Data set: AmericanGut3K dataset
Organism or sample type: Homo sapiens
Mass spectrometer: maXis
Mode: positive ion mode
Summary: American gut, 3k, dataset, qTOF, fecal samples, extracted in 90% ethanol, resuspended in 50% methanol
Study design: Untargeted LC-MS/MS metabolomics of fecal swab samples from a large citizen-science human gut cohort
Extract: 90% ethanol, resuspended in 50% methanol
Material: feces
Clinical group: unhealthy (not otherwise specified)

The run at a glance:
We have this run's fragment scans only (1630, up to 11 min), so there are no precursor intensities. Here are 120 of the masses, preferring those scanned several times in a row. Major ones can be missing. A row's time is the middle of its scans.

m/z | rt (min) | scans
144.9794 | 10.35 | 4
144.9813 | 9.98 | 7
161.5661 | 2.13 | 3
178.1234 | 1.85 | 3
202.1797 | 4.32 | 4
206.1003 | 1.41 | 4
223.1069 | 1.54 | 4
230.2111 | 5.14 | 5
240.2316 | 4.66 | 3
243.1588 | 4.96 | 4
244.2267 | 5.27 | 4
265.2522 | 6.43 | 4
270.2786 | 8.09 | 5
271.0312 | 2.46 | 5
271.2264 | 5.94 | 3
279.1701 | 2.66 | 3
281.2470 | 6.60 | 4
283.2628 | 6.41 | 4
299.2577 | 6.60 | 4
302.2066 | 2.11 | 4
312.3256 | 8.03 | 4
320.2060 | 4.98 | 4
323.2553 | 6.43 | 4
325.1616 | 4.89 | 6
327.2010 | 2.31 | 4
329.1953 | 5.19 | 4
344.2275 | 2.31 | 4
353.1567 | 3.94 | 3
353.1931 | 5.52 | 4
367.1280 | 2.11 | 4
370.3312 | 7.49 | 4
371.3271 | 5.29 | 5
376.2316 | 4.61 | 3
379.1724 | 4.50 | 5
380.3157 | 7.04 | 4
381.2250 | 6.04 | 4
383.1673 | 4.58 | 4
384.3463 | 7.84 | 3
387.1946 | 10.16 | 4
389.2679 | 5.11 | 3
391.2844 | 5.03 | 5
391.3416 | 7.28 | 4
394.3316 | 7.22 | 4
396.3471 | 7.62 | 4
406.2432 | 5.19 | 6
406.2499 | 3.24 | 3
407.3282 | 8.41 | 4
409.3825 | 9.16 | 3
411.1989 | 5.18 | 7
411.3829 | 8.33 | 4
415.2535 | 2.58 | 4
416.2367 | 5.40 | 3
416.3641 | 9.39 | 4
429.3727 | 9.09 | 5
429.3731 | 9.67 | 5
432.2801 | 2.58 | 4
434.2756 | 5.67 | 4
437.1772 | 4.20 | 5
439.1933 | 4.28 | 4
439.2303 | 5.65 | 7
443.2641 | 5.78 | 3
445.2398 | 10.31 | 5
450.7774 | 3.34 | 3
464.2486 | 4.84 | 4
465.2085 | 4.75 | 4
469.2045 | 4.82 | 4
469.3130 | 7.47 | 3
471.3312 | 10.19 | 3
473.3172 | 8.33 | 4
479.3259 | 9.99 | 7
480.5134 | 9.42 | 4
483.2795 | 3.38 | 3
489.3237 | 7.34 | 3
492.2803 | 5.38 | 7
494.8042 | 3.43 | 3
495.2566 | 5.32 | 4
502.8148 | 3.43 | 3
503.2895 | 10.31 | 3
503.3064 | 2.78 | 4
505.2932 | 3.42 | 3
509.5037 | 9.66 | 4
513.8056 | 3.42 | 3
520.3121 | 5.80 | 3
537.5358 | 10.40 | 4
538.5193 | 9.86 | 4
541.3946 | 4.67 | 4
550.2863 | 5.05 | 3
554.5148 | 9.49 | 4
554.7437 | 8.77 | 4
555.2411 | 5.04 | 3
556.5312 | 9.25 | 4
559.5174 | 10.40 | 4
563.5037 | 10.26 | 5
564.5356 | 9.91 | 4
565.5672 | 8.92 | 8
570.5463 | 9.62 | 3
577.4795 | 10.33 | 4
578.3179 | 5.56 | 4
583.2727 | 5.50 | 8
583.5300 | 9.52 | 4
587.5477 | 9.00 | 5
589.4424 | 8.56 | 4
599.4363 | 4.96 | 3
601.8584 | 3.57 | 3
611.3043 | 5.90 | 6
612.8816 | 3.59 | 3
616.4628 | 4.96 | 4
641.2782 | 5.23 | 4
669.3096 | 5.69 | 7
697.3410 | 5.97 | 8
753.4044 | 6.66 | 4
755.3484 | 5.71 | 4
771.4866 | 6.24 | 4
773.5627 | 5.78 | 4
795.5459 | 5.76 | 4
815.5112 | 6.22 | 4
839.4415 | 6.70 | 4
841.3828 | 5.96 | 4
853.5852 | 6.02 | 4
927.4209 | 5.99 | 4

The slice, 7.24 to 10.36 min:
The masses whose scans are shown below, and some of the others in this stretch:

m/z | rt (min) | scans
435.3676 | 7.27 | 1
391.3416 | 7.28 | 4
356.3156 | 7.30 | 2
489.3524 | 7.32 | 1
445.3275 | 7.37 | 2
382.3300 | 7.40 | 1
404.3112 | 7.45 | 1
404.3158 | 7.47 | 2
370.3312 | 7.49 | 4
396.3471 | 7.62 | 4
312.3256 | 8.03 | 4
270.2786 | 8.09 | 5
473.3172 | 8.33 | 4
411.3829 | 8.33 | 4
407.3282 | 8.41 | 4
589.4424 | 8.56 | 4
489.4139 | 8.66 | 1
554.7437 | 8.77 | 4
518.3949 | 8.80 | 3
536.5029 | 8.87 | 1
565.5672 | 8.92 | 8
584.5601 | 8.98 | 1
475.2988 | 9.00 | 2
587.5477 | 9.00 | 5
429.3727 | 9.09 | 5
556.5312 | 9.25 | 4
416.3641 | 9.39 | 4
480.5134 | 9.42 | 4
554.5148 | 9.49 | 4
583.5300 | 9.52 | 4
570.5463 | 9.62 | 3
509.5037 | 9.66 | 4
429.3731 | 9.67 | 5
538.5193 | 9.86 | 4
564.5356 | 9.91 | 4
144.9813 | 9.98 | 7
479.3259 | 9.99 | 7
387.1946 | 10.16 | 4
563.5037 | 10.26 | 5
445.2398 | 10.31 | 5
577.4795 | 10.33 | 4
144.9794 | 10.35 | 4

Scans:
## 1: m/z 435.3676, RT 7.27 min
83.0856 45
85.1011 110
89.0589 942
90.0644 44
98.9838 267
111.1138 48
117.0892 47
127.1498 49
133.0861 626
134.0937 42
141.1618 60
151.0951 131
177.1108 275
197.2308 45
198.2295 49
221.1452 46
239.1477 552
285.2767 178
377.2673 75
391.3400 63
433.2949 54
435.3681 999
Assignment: C24H51O6+; most likely C24H50O6 as [M+H]+. No structure assigned. Estimated probability 0.96.
Possible structures for C24H50O6 [M+H]+ (probability): 47% CCCCCCCCCCCCCCOCCOCCOCCOCCOCCO; 53% other

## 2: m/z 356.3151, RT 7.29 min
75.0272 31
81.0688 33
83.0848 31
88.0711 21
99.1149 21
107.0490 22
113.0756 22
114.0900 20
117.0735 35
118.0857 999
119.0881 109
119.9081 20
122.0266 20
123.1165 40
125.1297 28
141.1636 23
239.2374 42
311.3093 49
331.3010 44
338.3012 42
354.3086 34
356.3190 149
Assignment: [M+H]+ of C21H41NO3; a weak lead is N-Palmitoyl valine, CCCCCCCCCCCCCCCC(=O)NC(C(=O)O)C(C)C or something close to it. Estimated probability 0.69. Likely class: Carboxylic acids and derivatives.

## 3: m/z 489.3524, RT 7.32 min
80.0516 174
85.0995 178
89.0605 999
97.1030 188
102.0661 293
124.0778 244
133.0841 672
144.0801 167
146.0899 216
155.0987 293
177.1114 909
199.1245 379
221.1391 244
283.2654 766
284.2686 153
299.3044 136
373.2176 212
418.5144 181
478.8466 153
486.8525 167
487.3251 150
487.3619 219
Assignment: Low-mass fragments fit 144.0801 C10H10N+, 102.0661 C3H8N3O+.

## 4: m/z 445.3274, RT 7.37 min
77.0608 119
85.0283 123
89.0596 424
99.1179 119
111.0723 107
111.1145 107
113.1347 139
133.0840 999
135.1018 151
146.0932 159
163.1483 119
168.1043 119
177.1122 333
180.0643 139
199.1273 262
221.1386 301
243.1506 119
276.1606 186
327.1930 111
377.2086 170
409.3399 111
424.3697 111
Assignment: Low-mass fragments fit 89.0596 C4H9O2+, 85.0283 C4H5O2+.

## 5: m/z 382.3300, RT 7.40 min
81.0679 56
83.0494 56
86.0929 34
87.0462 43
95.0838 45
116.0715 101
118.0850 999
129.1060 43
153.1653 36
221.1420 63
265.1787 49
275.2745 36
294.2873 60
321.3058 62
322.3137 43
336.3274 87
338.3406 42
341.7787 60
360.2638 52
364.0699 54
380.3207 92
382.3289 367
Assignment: Probably FA 18:1 amide of valine, C23H43NO3, as [M+H]+. Estimated probability 0.70.

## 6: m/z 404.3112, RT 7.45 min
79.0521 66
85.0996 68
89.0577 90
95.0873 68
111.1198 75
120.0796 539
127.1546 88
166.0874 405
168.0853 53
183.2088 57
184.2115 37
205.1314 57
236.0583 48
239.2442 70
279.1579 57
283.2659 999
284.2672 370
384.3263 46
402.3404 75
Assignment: Appears at about the same time as scan 5, and together they fit one molecule, C23H43NO3, as [M+H]+ there and [M+Na]+ here. The ion is then C23H43NNaO3+.

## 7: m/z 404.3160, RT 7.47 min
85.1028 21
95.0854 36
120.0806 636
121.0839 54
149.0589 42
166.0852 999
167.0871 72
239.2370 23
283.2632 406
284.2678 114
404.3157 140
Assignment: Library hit: Phe-C16:0; C25H41NO3; [M+H]+; CCCCCCCCCCCCCCCC(=O)NC(Cc1ccccc1)C(=O)O. The spectrum does not place double bonds or branches.

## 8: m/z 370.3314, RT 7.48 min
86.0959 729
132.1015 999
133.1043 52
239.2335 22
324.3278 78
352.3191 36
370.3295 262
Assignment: C22H44NO3+; most likely C22H43NO3 as [M+H]+. No structure assigned. Estimated probability 0.98. Likely class: Carboxylic acids and derivatives.

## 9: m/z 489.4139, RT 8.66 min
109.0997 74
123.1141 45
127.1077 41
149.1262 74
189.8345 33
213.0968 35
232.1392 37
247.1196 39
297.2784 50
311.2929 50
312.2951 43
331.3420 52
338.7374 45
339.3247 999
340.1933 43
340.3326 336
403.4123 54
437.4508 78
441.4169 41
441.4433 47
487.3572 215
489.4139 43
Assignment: C28H57O6+; most likely C28H56O6 as [M+H]+. No structure assigned. Estimated probability 0.93. Likely class: Fatty Acyls.
Possible structures for C28H56O6 [M+H]+ (probability): 14% CCCCCCCCCCCCCCCCCCCC(=O)OCCOCCOCCOCCO (in silico); 3% CCCCCCCCC=CCCCCCCCCOCCOCCOCCOCCOCCO; 83% other

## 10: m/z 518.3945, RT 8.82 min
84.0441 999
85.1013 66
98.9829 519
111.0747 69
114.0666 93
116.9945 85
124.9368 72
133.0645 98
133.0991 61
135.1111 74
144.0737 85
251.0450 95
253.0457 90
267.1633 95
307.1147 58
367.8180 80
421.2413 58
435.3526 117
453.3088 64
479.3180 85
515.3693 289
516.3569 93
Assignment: Low-mass fragments fit 85.1013 C6H13+, 84.0441 C4H6NO+.

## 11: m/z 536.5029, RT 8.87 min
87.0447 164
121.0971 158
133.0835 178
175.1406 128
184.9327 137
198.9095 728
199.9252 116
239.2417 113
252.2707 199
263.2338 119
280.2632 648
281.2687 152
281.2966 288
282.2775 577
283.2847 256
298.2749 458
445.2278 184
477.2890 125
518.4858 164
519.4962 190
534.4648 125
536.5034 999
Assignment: Tentative composition C34H66NO3+.

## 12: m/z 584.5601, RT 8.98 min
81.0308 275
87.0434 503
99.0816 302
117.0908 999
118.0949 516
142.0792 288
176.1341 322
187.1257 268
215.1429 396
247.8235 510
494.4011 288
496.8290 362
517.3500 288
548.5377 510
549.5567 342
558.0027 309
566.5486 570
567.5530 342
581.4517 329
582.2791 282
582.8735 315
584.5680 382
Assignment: Ion formula C36H74NO4+; adduct and structure open. Much of the strong signal is not assigned to this ion.

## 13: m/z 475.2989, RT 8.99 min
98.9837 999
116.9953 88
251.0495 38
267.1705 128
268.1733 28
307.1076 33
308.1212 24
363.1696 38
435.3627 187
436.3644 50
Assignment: Tentative composition C28H44O4P+. A better scan would help confirm this. Estimated probability 0.81.
Possible structures for C28H43O4P [M+H]+ (probability): 11% CC(C)(C)CC(C)(C)c1ccc(OP(=O)(O)Oc2ccc(C(C)(C)CC(C)(C)C)cc2)cc1; 4% bis(2,4-ditert-butylphenyl) hydrogen phosphate, CC(C)(C)c1ccc(OP(=O)(O)Oc2ccc(C(C)(C)C)cc2C(C)(C)C)c(C(C)(C)C)c1; 85% other

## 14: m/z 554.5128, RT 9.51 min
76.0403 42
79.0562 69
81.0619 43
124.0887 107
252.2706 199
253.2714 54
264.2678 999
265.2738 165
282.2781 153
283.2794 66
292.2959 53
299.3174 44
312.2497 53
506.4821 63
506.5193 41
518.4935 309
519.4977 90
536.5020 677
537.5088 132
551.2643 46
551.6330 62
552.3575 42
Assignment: C34H68NO4+; most likely C34H67NO4 as [M+H]+. No structure assigned. Estimated probability 0.95. Likely class: Organooxygen compounds.

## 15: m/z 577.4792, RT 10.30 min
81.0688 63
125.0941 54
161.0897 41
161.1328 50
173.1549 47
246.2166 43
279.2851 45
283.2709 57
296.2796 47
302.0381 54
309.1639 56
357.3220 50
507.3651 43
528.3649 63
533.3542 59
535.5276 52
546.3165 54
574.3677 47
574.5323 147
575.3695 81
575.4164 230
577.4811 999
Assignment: Tentative composition C34H66NaO5+. Another ion of the same compound would help confirm this.

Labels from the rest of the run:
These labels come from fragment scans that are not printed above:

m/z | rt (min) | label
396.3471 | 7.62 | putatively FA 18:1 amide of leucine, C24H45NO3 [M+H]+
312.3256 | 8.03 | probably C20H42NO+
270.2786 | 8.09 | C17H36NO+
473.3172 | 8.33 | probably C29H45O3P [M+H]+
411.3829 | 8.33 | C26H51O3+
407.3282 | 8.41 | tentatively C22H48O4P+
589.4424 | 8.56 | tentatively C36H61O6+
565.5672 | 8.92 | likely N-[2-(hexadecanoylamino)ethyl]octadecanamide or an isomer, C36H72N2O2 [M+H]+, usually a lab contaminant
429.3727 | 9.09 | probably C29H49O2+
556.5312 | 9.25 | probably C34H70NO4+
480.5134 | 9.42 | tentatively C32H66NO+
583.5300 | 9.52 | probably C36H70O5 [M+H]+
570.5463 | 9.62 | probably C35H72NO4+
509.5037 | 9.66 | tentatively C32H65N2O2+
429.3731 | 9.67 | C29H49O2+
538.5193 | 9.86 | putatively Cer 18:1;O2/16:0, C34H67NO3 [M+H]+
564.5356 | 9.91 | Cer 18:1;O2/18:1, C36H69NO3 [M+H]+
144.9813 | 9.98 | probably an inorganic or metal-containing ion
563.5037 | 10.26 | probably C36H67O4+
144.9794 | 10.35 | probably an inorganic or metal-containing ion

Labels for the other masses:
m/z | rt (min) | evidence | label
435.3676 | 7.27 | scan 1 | probably C24H50O6 [M+H]+
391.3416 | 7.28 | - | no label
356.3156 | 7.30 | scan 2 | tentatively N-Palmitoyl valine or an isomer, C21H41NO3 [M+H]+
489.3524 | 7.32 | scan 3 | no label
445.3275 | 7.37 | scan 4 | no label
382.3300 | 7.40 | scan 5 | likely FA 18:1 amide of valine, C23H43NO3 [M+H]+
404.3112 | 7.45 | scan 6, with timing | probably [M+Na]+ of the molecule that gives 382.3300 (likely FA 18:1 amide of valine)
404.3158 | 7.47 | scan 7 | putatively Phe-C16:0 or an isomer, C25H41NO3 [M+H]+
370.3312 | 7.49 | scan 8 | probably C22H43NO3 [M+H]+
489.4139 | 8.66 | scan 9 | probably C28H56O6 [M+H]+
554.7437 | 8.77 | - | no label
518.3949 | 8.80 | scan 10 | no label
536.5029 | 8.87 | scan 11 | tentatively C34H66NO3+
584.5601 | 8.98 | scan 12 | probably C36H74NO4+ (the spectrum may be mixed)
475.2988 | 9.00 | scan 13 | tentatively C28H44O4P+
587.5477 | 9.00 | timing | probably [M+Na]+ of the molecule that gives 565.5672 (likely N-[2-(hexadecanoylamino)ethyl]octadecanamide or an isomer), usually a lab contaminant
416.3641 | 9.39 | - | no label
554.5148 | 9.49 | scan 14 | probably C34H67NO4 [M+H]+
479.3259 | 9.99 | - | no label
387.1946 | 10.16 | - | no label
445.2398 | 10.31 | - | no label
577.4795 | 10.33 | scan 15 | tentatively C34H66NaO5+

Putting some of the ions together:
- At 7.40 min, 2 masses probably come from one molecule, likely FA 18:1 amide of valine (C23H43NO3): 382.3300 [M+H]+ and 404.3112 [M+Na]+.
- At 8.92 min, 2 masses probably come from one molecule, likely N-[2-(hexadecanoylamino)ethyl]octadecanamide or an isomer (C36H72N2O2), usually a lab contaminant: 565.5672 [M+H]+ and 587.5477 [M+Na]+.